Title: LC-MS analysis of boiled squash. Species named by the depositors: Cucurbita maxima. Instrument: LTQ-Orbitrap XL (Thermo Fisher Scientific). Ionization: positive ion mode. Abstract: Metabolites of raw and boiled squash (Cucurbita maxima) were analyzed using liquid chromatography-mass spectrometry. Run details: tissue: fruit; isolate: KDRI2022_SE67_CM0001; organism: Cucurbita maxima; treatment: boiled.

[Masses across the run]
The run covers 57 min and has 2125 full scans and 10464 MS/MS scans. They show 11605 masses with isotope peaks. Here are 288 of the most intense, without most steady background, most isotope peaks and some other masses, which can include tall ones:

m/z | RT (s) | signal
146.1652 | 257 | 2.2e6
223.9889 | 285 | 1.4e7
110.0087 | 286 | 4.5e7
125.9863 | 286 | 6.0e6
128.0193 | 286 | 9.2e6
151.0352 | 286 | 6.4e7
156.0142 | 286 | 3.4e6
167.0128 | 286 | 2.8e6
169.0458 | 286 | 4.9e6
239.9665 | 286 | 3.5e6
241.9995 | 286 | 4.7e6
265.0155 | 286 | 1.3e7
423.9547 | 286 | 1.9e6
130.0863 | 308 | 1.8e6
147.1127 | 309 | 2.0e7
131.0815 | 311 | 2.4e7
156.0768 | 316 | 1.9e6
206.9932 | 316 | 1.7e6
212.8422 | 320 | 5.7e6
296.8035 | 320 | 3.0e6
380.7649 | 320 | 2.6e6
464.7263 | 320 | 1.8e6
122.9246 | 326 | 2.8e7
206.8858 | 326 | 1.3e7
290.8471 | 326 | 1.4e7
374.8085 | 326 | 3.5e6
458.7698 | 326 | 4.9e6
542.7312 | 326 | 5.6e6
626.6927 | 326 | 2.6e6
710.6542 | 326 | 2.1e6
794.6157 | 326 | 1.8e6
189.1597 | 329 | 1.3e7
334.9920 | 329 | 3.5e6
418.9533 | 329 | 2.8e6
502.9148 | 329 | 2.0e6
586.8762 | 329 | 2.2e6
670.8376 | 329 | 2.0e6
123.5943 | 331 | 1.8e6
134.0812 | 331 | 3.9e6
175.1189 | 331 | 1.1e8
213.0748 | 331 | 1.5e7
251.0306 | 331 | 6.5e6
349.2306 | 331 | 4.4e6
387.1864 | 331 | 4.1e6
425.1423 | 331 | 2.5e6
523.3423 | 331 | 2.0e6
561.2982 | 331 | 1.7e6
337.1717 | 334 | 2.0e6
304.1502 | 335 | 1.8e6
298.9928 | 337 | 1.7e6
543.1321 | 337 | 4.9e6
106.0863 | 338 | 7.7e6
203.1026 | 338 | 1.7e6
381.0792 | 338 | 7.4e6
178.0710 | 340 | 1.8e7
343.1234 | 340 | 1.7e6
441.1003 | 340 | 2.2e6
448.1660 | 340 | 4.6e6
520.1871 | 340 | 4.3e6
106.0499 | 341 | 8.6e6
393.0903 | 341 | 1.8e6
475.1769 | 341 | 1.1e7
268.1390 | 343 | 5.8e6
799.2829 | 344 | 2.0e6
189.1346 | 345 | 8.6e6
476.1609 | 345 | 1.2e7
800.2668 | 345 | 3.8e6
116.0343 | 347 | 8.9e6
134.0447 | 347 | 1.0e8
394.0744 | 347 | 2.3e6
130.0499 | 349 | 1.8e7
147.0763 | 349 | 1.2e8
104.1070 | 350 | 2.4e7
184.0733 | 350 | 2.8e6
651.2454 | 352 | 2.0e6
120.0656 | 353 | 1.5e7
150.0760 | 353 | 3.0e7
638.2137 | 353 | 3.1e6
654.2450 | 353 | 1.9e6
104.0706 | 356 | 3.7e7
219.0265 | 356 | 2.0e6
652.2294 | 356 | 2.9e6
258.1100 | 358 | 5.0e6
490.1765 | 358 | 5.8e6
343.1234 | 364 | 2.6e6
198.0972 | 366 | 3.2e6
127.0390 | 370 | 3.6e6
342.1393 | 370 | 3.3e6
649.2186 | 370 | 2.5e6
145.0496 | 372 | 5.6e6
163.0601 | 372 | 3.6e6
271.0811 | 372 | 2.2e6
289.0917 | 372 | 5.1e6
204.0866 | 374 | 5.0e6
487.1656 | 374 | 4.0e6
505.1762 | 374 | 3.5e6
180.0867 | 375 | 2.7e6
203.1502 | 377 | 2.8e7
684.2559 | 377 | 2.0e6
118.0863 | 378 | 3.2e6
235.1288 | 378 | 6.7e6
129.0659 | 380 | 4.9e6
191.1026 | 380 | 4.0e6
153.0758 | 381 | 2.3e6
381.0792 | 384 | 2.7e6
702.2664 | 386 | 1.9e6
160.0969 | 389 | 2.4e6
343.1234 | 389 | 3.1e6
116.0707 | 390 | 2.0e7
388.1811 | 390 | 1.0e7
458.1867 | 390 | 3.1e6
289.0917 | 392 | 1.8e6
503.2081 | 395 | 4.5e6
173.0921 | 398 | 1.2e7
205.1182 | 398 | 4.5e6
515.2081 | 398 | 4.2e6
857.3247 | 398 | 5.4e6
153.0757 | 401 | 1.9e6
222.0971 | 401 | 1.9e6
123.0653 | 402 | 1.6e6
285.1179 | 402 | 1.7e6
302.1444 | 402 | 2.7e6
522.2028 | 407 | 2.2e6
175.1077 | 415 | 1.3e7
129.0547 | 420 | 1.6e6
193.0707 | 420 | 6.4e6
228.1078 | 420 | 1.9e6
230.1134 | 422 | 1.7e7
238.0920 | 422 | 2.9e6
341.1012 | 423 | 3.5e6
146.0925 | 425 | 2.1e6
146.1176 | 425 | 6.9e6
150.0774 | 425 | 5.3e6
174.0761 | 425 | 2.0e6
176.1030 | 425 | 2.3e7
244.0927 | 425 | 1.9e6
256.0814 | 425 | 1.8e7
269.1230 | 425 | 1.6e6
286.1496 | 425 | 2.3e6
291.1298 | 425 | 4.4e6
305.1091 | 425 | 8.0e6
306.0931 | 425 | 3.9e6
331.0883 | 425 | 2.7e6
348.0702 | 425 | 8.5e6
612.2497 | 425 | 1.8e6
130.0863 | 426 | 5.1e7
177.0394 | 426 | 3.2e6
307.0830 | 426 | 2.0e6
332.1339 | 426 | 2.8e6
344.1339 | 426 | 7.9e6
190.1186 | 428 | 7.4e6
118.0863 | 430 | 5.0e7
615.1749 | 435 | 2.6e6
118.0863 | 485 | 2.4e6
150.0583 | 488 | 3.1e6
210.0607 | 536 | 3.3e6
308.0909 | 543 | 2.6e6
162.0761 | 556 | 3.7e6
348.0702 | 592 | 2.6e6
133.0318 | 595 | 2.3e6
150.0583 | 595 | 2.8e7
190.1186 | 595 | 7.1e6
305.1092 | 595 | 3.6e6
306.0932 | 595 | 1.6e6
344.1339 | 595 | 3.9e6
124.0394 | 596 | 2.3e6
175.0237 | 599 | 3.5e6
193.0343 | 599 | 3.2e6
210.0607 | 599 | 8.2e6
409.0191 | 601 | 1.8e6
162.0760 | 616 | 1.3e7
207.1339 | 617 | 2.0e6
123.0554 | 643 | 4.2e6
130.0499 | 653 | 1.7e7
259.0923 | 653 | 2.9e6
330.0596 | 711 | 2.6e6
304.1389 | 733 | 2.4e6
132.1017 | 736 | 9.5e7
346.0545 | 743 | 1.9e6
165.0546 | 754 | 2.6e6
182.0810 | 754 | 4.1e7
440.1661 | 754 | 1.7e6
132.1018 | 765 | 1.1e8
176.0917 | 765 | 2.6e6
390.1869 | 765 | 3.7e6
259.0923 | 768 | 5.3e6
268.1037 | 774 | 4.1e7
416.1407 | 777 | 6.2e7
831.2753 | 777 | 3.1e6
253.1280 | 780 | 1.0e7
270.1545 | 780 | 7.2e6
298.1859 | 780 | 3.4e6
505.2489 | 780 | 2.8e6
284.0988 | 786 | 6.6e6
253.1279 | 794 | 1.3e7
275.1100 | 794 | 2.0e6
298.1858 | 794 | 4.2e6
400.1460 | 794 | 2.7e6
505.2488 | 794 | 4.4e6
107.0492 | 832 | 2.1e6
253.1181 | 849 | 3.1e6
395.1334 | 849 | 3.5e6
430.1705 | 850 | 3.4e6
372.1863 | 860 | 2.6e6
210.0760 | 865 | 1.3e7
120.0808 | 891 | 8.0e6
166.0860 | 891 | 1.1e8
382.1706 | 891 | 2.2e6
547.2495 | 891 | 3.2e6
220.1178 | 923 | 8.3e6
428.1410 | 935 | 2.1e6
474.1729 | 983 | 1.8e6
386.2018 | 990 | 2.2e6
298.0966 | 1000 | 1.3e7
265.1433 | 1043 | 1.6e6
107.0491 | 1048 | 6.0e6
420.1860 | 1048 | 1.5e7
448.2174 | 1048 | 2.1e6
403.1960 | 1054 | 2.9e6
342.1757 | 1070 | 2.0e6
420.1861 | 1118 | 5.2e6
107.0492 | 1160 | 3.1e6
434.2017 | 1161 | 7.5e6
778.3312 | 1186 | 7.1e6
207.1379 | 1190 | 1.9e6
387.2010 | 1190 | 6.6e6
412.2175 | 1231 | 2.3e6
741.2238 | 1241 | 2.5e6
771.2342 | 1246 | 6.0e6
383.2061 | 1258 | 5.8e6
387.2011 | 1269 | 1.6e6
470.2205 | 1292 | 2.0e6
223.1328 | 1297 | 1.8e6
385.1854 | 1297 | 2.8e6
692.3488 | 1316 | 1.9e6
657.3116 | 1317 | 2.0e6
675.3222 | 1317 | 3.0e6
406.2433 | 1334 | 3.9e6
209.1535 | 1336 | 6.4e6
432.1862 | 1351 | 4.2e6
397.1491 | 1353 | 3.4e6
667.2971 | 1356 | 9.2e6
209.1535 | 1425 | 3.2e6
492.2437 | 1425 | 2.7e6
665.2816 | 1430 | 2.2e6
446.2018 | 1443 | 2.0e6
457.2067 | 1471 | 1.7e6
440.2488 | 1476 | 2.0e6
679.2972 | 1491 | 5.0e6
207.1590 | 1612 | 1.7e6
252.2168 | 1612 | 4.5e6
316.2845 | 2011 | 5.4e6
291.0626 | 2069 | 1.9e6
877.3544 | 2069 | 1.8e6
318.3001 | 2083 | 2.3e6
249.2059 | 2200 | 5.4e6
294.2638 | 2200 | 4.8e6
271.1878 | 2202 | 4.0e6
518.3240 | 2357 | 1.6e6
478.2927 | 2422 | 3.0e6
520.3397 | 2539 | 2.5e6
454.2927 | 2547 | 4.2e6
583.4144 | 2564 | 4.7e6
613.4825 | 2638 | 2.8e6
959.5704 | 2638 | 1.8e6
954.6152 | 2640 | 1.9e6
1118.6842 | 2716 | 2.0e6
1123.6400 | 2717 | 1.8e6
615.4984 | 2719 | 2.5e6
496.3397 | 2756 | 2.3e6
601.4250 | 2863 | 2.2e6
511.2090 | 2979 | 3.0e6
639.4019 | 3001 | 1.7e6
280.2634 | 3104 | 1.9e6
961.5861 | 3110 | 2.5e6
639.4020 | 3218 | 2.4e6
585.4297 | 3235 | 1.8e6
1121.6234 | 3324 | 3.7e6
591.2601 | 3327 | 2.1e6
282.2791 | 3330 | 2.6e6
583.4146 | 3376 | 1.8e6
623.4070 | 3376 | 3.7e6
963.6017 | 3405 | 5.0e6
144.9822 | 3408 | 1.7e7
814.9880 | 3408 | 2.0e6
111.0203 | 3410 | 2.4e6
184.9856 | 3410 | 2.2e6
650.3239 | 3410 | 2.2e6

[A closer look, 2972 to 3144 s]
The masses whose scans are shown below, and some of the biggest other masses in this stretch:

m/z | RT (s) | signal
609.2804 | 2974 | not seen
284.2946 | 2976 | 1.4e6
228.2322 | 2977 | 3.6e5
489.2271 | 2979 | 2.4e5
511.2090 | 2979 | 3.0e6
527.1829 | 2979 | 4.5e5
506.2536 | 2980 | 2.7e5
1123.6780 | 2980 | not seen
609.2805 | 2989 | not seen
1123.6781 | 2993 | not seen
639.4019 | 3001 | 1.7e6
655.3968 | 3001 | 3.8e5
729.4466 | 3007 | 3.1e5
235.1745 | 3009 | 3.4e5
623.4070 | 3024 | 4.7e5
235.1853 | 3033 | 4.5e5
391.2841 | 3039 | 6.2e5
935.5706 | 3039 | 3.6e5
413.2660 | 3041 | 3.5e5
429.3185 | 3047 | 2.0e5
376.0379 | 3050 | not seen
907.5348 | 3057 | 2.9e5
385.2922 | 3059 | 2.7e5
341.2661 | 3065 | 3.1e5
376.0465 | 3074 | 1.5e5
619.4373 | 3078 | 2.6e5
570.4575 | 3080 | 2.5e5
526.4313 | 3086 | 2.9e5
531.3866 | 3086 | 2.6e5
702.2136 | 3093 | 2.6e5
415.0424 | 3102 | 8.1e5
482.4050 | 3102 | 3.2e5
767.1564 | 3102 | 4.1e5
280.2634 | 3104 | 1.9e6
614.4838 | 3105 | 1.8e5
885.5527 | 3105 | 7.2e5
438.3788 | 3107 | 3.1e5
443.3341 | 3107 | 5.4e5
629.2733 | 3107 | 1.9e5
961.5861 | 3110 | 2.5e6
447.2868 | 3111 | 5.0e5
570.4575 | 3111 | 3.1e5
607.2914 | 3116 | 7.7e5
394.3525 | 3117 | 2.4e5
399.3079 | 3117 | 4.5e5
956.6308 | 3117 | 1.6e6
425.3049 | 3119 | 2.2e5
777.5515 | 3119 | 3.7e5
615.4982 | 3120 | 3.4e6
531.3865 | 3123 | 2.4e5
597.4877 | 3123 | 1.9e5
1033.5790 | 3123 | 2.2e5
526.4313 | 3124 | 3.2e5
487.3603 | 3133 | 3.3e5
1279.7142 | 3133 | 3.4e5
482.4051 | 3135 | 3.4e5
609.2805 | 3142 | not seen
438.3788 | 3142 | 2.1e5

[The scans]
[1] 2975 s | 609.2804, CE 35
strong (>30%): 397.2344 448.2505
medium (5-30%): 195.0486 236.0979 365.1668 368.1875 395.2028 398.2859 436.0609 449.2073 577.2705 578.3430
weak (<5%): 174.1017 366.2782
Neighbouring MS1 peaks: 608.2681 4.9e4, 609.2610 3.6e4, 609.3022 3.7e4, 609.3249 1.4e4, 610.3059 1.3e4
Tentatively Reserpine, COC(=O)C1C2CC3c4[nH]c5cc(OC)ccc5c4CCN3CC2CC(OC(=O)c2cc(OC)c(OC)c(OC)c2)C1OC (C33H40N2O9, [M+H]+). A better scan would help confirm this. (p = 0.52).
Assigned peaks:
398.2859 C29H36N+
368.1875 C22H26NO4+
366.2782 C25H36NO+
195.0486 C6H11O7+
Possible structures for C33H40N2O9 [M+H]+ (probability):
Reserpine, COC(=O)C1C2CC3c4[nH]c5cc(OC)ccc5c4CCN3CC2CC(OC(=O)c2cc(OC)c(OC)c(OC)c2)C1OC, p=0.52
Methoserpidine, COC(=O)C1C2CC3c4[nH]c5ccc(OC)cc5c4CCN3CC2CC(OC(=O)c2cc(OC)c(OC)c(OC)c2)C1OC, p=0.17
none of these, p=0.31

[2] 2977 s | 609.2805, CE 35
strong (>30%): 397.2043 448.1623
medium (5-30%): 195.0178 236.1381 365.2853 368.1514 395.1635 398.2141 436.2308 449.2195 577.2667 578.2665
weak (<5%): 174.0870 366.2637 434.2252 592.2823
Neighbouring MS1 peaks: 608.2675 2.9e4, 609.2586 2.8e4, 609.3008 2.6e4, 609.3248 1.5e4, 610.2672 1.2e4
Tentatively Reserpine, COC(=O)C1C2CC3c4[nH]c5cc(OC)ccc5c4CCN3CC2CC(OC(=O)c2cc(OC)c(OC)c(OC)c2)C1OC (C33H40N2O9, [M+H]+). (p = 0.56).
Assigned peaks:
448.1623 C22H26NO9+
395.1635 C22H23N2O5+
368.1514 C21H22NO5+
365.2853 C26H37O+
Possible structures for C33H40N2O9 [M+H]+ (probability):
Reserpine, COC(=O)C1C2CC3c4[nH]c5cc(OC)ccc5c4CCN3CC2CC(OC(=O)c2cc(OC)c(OC)c(OC)c2)C1OC, p=0.56
Methoserpidine, COC(=O)C1C2CC3c4[nH]c5ccc(OC)cc5c4CCN3CC2CC(OC(=O)c2cc(OC)c(OC)c(OC)c2)C1OC, p=0.22
none of these, p=0.22

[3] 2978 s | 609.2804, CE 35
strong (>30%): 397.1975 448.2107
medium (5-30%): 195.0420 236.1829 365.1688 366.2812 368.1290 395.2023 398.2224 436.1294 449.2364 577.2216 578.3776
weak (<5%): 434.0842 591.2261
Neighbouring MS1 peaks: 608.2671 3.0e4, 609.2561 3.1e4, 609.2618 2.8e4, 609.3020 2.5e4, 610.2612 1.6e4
Tentatively Reserpine, COC(=O)C1C2CC3c4[nH]c5cc(OC)ccc5c4CCN3CC2CC(OC(=O)c2cc(OC)c(OC)c(OC)c2)C1OC (C33H40N2O9, [M+H]+). A better scan would help confirm this. (p = 0.52).
Assigned peaks:
448.2107 C27H30NO5+
366.2812 C25H36NO+
365.1688 C18H25N2O6+
Possible structures for C33H40N2O9 [M+H]+ (probability):
Reserpine, COC(=O)C1C2CC3c4[nH]c5cc(OC)ccc5c4CCN3CC2CC(OC(=O)c2cc(OC)c(OC)c(OC)c2)C1OC, p=0.52
Methoserpidine, COC(=O)C1C2CC3c4[nH]c5ccc(OC)cc5c4CCN3CC2CC(OC(=O)c2cc(OC)c(OC)c(OC)c2)C1OC, p=0.17
none of these, p=0.31

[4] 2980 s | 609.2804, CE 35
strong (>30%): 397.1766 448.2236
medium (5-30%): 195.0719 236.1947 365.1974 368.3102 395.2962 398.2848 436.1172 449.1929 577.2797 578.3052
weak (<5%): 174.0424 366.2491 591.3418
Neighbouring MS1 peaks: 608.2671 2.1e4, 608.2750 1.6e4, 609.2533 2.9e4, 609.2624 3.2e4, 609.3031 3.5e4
Tentatively Reserpine, COC(=O)C1C2CC3c4[nH]c5cc(OC)ccc5c4CCN3CC2CC(OC(=O)c2cc(OC)c(OC)c(OC)c2)C1OC (C33H40N2O9, [M+H]+). A better scan would help confirm this. (p = 0.52).
Assigned peaks:
398.2848 C29H36N+
365.1974 C20H29O6+
Possible structures for C33H40N2O9 [M+H]+ (probability):
Reserpine, COC(=O)C1C2CC3c4[nH]c5cc(OC)ccc5c4CCN3CC2CC(OC(=O)c2cc(OC)c(OC)c(OC)c2)C1OC, p=0.52
Methoserpidine, COC(=O)C1C2CC3c4[nH]c5ccc(OC)cc5c4CCN3CC2CC(OC(=O)c2cc(OC)c(OC)c(OC)c2)C1OC, p=0.17
none of these, p=0.31

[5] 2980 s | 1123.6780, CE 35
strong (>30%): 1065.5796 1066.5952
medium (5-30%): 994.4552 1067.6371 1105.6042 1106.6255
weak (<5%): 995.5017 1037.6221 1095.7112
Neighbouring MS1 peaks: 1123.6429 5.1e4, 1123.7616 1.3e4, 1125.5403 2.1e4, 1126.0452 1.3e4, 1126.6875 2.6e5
Tentative composition C60H92N8NaO11+. A better scan would help confirm this. Much of the strong signal is not assigned to this ion.

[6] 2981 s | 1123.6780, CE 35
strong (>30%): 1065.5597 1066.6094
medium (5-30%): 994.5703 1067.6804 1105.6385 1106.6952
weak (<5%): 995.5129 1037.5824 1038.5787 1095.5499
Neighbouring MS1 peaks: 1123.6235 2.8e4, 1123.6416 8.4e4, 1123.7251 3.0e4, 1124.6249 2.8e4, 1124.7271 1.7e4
Tentative composition C60H92N8NaO11+. A better scan would help confirm this. Much of the strong signal is not assigned to this ion.

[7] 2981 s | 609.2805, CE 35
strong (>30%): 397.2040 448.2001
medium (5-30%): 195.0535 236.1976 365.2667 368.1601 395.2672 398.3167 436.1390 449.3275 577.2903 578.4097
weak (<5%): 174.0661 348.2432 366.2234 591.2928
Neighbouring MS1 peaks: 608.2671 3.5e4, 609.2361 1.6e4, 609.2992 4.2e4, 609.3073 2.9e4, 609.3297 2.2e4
Tentatively Reserpine, COC(=O)C1C2CC3c4[nH]c5cc(OC)ccc5c4CCN3CC2CC(OC(=O)c2cc(OC)c(OC)c(OC)c2)C1OC (C33H40N2O9, [M+H]+). A better scan would help confirm this. (p = 0.51).
Assigned peaks:
436.1390 C24H22NO7+
395.2672 C25H35N2O2+
366.2234 C27H28N+
195.0535 C12H7N2O+
Possible structures for C33H40N2O9 [M+H]+ (probability):
Reserpine, COC(=O)C1C2CC3c4[nH]c5cc(OC)ccc5c4CCN3CC2CC(OC(=O)c2cc(OC)c(OC)c(OC)c2)C1OC, p=0.51
Methoserpidine, COC(=O)C1C2CC3c4[nH]c5ccc(OC)cc5c4CCN3CC2CC(OC(=O)c2cc(OC)c(OC)c(OC)c2)C1OC, p=0.21
none of these, p=0.28

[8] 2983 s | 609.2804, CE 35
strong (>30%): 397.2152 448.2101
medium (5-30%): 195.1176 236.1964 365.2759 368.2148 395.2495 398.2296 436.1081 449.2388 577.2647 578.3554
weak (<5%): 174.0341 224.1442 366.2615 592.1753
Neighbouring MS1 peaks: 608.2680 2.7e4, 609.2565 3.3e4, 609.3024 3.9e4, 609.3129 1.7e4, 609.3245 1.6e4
Tentatively Reserpine, COC(=O)C1C2CC3c4[nH]c5cc(OC)ccc5c4CCN3CC2CC(OC(=O)c2cc(OC)c(OC)c(OC)c2)C1OC (C33H40N2O9, [M+H]+). (p = 0.56).
Assigned peaks:
448.2101 C27H30NO5+
395.2495 C28H31N2+
195.1176 C15H15+
Possible structures for C33H40N2O9 [M+H]+ (probability):
Reserpine, COC(=O)C1C2CC3c4[nH]c5cc(OC)ccc5c4CCN3CC2CC(OC(=O)c2cc(OC)c(OC)c(OC)c2)C1OC, p=0.56
none of these, p=0.44

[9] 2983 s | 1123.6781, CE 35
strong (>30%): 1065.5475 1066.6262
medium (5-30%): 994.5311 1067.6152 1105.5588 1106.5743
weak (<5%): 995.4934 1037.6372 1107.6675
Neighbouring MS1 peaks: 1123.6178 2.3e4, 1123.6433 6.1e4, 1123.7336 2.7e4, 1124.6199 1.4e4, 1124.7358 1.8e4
Tentative composition C60H92N8NaO11+. A better scan would help confirm this. Much of the strong signal is not assigned to this ion.

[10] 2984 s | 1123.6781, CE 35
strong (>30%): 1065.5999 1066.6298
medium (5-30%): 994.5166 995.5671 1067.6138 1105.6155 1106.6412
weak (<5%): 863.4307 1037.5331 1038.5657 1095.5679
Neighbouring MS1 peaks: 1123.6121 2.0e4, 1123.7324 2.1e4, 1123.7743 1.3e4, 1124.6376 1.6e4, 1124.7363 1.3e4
Ion C60H92N8NaO11+, likely [M+Na]+ of C60H92N8O11; structure open. A better scan would help confirm this. (p = 0.81).
Assigned peaks:
1067.6138 C56H84N8NaO11+ (loss of C4H8)
1065.5999 C56H82N8NaO11+ (loss of C4H10)
Possible structures for C60H92N8O11 [M+Na]+ (probability):
Aureobasidin A, CCC(C)C1NC(=O)C2CCCN2C(=O)C(Cc2ccccc2)N(C)C(=O)C(Cc2ccccc2)NC(=O)C(C(C)C)N(C)C(=O)C(C(C)CC)OC(=O)C(C(C)(C)O)N(C)C(=O)C(CC(C)C)NC(=O)C(C(C)C)N(C)C1=O, p=0.29
none of these, p=0.71

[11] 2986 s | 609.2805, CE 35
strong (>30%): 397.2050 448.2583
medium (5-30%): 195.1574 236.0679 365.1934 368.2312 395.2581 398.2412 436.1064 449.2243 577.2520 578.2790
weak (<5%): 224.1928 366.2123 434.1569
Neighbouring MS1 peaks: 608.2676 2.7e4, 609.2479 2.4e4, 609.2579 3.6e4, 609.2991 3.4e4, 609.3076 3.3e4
Tentatively Reserpine, COC(=O)C1C2CC3c4[nH]c5cc(OC)ccc5c4CCN3CC2CC(OC(=O)c2cc(OC)c(OC)c(OC)c2)C1OC (C33H40N2O9, [M+H]+). (p = 0.56). Likely class: Corynanthean-type alkaloids.
Assigned peaks:
577.2520 C32H37N2O8+ (loss of CH4O)
436.1064 C23H18NO8+
395.2581 C26H35O3+
Possible structures for C33H40N2O9 [M+H]+ (probability):
Reserpine, COC(=O)C1C2CC3c4[nH]c5cc(OC)ccc5c4CCN3CC2CC(OC(=O)c2cc(OC)c(OC)c(OC)c2)C1OC, p=0.56
Methoserpidine, COC(=O)C1C2CC3c4[nH]c5ccc(OC)cc5c4CCN3CC2CC(OC(=O)c2cc(OC)c(OC)c(OC)c2)C1OC, p=0.13
none of these, p=0.31

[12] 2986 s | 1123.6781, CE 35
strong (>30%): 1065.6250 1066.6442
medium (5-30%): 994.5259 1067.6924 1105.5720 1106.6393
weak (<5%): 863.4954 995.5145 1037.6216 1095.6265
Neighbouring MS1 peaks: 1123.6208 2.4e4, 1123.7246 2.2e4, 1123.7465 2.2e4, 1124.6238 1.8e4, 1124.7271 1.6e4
Ion C60H92N8NaO11+, likely [M+Na]+ of C60H92N8O11; structure open. A better scan would help confirm this. (p = 0.81).
Assigned peaks:
1066.6442 C59H89N5NaO11+ (loss of CH3N3)
1065.6250 C58H86N6NaO11+ (loss of C2H6N2)
995.5145 C51H72N8NaO11+
994.5259 C52H73N7NaO11+
Possible structures for C60H92N8O11 [M+Na]+ (probability):
Aureobasidin A, CCC(C)C1NC(=O)C2CCCN2C(=O)C(Cc2ccccc2)N(C)C(=O)C(Cc2ccccc2)NC(=O)C(C(C)C)N(C)C(=O)C(C(C)CC)OC(=O)C(C(C)(C)O)N(C)C(=O)C(CC(C)C)NC(=O)C(C(C)C)N(C)C1=O, p=0.29
none of these, p=0.71

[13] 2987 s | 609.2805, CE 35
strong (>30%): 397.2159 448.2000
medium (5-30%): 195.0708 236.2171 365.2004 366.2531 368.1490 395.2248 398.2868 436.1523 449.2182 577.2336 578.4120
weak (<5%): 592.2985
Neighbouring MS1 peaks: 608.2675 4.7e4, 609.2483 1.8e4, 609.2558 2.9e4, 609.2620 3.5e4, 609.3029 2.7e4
Tentatively Reserpine, COC(=O)C1C2CC3c4[nH]c5cc(OC)ccc5c4CCN3CC2CC(OC(=O)c2cc(OC)c(OC)c(OC)c2)C1OC (C33H40N2O9, [M+H]+). (p = 0.56).
Assigned peaks:
398.2868 C29H36N+
368.1490 C21H22NO5+
365.2004 C26H25N2+
Possible structures for C33H40N2O9 [M+H]+ (probability):
Reserpine, COC(=O)C1C2CC3c4[nH]c5cc(OC)ccc5c4CCN3CC2CC(OC(=O)c2cc(OC)c(OC)c(OC)c2)C1OC, p=0.56
Methoserpidine, COC(=O)C1C2CC3c4[nH]c5ccc(OC)cc5c4CCN3CC2CC(OC(=O)c2cc(OC)c(OC)c(OC)c2)C1OC, p=0.20
COC(=O)C1C2CC3c4[nH]c5cc(CO)ccc5c4CCN3CC2CC(OC(=O)c2cc(OC)c(OC)c(OC)c2)C1OC, p=0.03
none of these, p=0.21

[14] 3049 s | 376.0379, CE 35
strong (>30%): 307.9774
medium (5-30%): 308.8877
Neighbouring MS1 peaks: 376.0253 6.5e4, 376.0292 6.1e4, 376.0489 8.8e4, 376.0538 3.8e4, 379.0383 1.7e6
Tentatively Prochloraz, CCCN(CCOc1c(Cl)cc(Cl)cc1Cl)C(=O)n1ccnc1 (C15H16Cl3N3O2, [M+H]+). A better scan would help confirm this. (p = 0.69).
Assigned peaks:
307.9774 C10H9Cl3N3O2+ (loss of C5H8)
Possible structures for C15H16Cl3N3O2 [M+H]+ (probability):
Prochloraz, CCCN(CCOc1c(Cl)cc(Cl)cc1Cl)C(=O)n1ccnc1, p=0.69
none of these, p=0.31

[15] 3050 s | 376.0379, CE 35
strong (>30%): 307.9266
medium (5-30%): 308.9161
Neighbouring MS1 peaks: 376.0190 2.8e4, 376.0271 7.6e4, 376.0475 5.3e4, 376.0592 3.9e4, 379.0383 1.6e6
Composition C15H17Cl3N3O2+; not identified further. A better scan would help confirm this. Much of the strong signal is not assigned to this ion.

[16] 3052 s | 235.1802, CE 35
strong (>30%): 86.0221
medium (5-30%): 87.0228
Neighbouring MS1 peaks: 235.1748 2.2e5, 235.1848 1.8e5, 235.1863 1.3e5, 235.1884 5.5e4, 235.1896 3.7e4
Tentative composition C14H23N2O+. Much of the strong signal is not assigned to this ion.

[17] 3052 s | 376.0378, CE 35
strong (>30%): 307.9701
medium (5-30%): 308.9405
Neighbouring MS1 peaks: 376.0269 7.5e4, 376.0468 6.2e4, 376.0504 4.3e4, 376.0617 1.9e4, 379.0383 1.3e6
Composition C15H17Cl3N3O2+; not identified further. A better scan would help confirm this. Much of the strong signal is not assigned to this ion.

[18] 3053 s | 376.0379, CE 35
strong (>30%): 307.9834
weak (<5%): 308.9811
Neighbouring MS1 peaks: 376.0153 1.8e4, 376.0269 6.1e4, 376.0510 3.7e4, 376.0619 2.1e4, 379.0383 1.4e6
Composition C15H17Cl3N3O2+; not identified further. A better scan would help confirm this. Much of the strong signal is not assigned to this ion.

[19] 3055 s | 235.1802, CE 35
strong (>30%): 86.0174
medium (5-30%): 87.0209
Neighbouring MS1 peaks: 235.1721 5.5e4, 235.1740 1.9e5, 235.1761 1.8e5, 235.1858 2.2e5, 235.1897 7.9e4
Tentative composition C14H23N2O+. Much of the strong signal is not assigned to this ion.

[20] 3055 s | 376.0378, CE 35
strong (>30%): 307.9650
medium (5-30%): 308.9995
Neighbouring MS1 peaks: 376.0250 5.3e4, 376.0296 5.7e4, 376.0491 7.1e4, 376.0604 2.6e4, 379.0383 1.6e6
Tentatively Prochloraz, CCCN(CCOc1c(Cl)cc(Cl)cc1Cl)C(=O)n1ccnc1 (C15H16Cl3N3O2, [M+H]+). A better scan would help confirm this. (p = 0.69).
Possible structures for C15H16Cl3N3O2 [M+H]+ (probability):
Prochloraz, CCCN(CCOc1c(Cl)cc(Cl)cc1Cl)C(=O)n1ccnc1, p=0.69
none of these, p=0.31

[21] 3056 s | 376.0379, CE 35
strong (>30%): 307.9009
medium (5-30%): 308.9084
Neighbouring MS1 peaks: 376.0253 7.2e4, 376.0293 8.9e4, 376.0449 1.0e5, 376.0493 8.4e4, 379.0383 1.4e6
Composition C15H17Cl3N3O2+; not identified further. A better scan would help confirm this. Much of the strong signal is not assigned to this ion.

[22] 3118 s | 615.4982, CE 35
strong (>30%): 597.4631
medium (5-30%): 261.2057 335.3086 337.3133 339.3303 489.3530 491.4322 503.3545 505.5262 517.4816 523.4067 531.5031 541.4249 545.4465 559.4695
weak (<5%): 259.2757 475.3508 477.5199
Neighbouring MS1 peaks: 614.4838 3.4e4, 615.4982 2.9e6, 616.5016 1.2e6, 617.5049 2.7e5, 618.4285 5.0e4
Tentative composition C39H67O5+. A better scan would help confirm this. Much of the strong signal is not assigned to this ion.

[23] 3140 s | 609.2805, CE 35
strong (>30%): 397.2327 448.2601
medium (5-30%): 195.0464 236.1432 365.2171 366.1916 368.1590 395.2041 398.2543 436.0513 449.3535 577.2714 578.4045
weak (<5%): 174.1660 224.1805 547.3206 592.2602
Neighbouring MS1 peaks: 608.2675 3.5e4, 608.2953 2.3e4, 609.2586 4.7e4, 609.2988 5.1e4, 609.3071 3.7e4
Tentatively Reserpine, COC(=O)C1C2CC3c4[nH]c5cc(OC)ccc5c4CCN3CC2CC(OC(=O)c2cc(OC)c(OC)c(OC)c2)C1OC (C33H40N2O9, [M+H]+). A better scan would help confirm this. (p = 0.51).
Assigned peaks:
397.2327 C20H33N2O6+
366.1916 C19H28NO6+
365.2171 C17H33O8+
236.1432 C17H18N+
Possible structures for C33H40N2O9 [M+H]+ (probability):
Reserpine, COC(=O)C1C2CC3c4[nH]c5cc(OC)ccc5c4CCN3CC2CC(OC(=O)c2cc(OC)c(OC)c(OC)c2)C1OC, p=0.51
Methoserpidine, COC(=O)C1C2CC3c4[nH]c5ccc(OC)cc5c4CCN3CC2CC(OC(=O)c2cc(OC)c(OC)c(OC)c2)C1OC, p=0.12
none of these, p=0.37

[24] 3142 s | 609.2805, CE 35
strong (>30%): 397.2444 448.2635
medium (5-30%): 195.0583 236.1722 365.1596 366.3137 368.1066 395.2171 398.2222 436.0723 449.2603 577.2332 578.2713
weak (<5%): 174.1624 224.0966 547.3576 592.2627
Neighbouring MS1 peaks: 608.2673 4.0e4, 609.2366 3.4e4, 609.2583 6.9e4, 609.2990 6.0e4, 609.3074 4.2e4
Tentatively Reserpine, COC(=O)C1C2CC3c4[nH]c5cc(OC)ccc5c4CCN3CC2CC(OC(=O)c2cc(OC)c(OC)c(OC)c2)C1OC (C33H40N2O9, [M+H]+). A better scan would help confirm this. (p = 0.57).
Assigned peaks:
448.2635 C32H34NO+
395.2171 C20H31N2O6+
365.1596 C19H25O7+
Possible structures for C33H40N2O9 [M+H]+ (probability):
Reserpine, COC(=O)C1C2CC3c4[nH]c5cc(OC)ccc5c4CCN3CC2CC(OC(=O)c2cc(OC)c(OC)c(OC)c2)C1OC, p=0.57
Methoserpidine, COC(=O)C1C2CC3c4[nH]c5ccc(OC)cc5c4CCN3CC2CC(OC(=O)c2cc(OC)c(OC)c(OC)c2)C1OC, p=0.08
none of these, p=0.35

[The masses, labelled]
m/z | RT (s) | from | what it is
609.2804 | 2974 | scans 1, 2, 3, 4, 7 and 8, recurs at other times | tentatively Reserpine, C33H40N2O9 [M+H]+, often an added standard (not in the survey scan, so doubtful) (perhaps background, or a peak's tail)
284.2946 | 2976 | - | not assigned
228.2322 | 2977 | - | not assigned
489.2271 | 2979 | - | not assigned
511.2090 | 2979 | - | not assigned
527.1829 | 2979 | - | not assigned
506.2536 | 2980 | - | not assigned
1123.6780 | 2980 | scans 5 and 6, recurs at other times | tentatively C60H92N8NaO11+ (the spectrum may be mixed) (not in the survey scan, so doubtful) (perhaps background, or a peak's tail)
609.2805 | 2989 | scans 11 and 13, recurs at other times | tentatively Reserpine, C33H40N2O9 [M+H]+, often an added standard (not in the survey scan, so doubtful) (perhaps background, or a peak's tail)
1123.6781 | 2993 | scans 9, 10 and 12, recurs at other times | probably C60H92N8O11 [M+Na]+ (not in the survey scan, so doubtful) (perhaps background, or a peak's tail)
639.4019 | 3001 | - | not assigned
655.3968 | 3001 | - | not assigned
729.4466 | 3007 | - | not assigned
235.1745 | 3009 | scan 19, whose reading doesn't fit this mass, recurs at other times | not assigned (perhaps background, or a peak's tail)
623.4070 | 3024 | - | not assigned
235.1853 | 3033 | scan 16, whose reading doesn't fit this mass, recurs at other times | not assigned (perhaps background, or a peak's tail)
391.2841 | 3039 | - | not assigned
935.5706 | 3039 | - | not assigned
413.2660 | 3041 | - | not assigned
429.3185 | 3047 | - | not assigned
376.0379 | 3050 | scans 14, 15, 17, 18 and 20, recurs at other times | tentatively Prochloraz, C15H16Cl3N3O2 [M+H]+ (not in the survey scan, so doubtful) (perhaps background, or a peak's tail)
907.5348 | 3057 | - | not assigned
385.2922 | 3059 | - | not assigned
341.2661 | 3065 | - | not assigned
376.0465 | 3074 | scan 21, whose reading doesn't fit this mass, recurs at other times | not assigned (perhaps background, or a peak's tail)
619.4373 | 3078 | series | probably an ethoxylated polymer, one of a series with steps of C2H4O
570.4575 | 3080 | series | probably an ethoxylated polymer, one of a series with steps of C2H4O
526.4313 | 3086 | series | probably an ethoxylated polymer, one of a series with steps of C2H4O
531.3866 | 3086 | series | probably an ethoxylated polymer, one of a series with steps of C2H4O
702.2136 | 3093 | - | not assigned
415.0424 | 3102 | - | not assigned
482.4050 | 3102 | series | probably an ethoxylated polymer, one of a series with steps of C2H4O
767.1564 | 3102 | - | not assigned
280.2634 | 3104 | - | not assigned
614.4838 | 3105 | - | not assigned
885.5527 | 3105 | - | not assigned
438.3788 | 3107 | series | probably an ethoxylated polymer, one of a series with steps of C2H4O
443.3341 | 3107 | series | probably an ethoxylated polymer, one of a series with steps of C2H4O
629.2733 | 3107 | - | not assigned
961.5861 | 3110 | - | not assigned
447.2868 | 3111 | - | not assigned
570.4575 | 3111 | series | probably an ethoxylated polymer, one of a series with steps of C2H4O
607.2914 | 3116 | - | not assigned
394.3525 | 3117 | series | probably an ethoxylated polymer, one of a series with steps of C2H4O
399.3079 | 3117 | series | probably an ethoxylated polymer, one of a series with steps of C2H4O
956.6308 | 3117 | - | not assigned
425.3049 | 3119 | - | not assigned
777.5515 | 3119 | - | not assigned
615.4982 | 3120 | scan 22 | tentatively C39H67O5+ (the spectrum may be mixed)
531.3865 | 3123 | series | probably an ethoxylated polymer, one of a series with steps of C2H4O
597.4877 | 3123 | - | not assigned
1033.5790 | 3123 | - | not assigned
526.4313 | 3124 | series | probably an ethoxylated polymer, one of a series with steps of C2H4O
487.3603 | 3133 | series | probably an ethoxylated polymer, one of a series with steps of C2H4O
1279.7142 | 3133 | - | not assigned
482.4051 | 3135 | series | probably an ethoxylated polymer, one of a series with steps of C2H4O
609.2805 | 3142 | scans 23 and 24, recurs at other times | tentatively Reserpine, C33H40N2O9 [M+H]+, often an added standard (not in the survey scan, so doubtful) (perhaps background, or a peak's tail)
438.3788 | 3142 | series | probably an ethoxylated polymer, one of a series with steps of C2H4O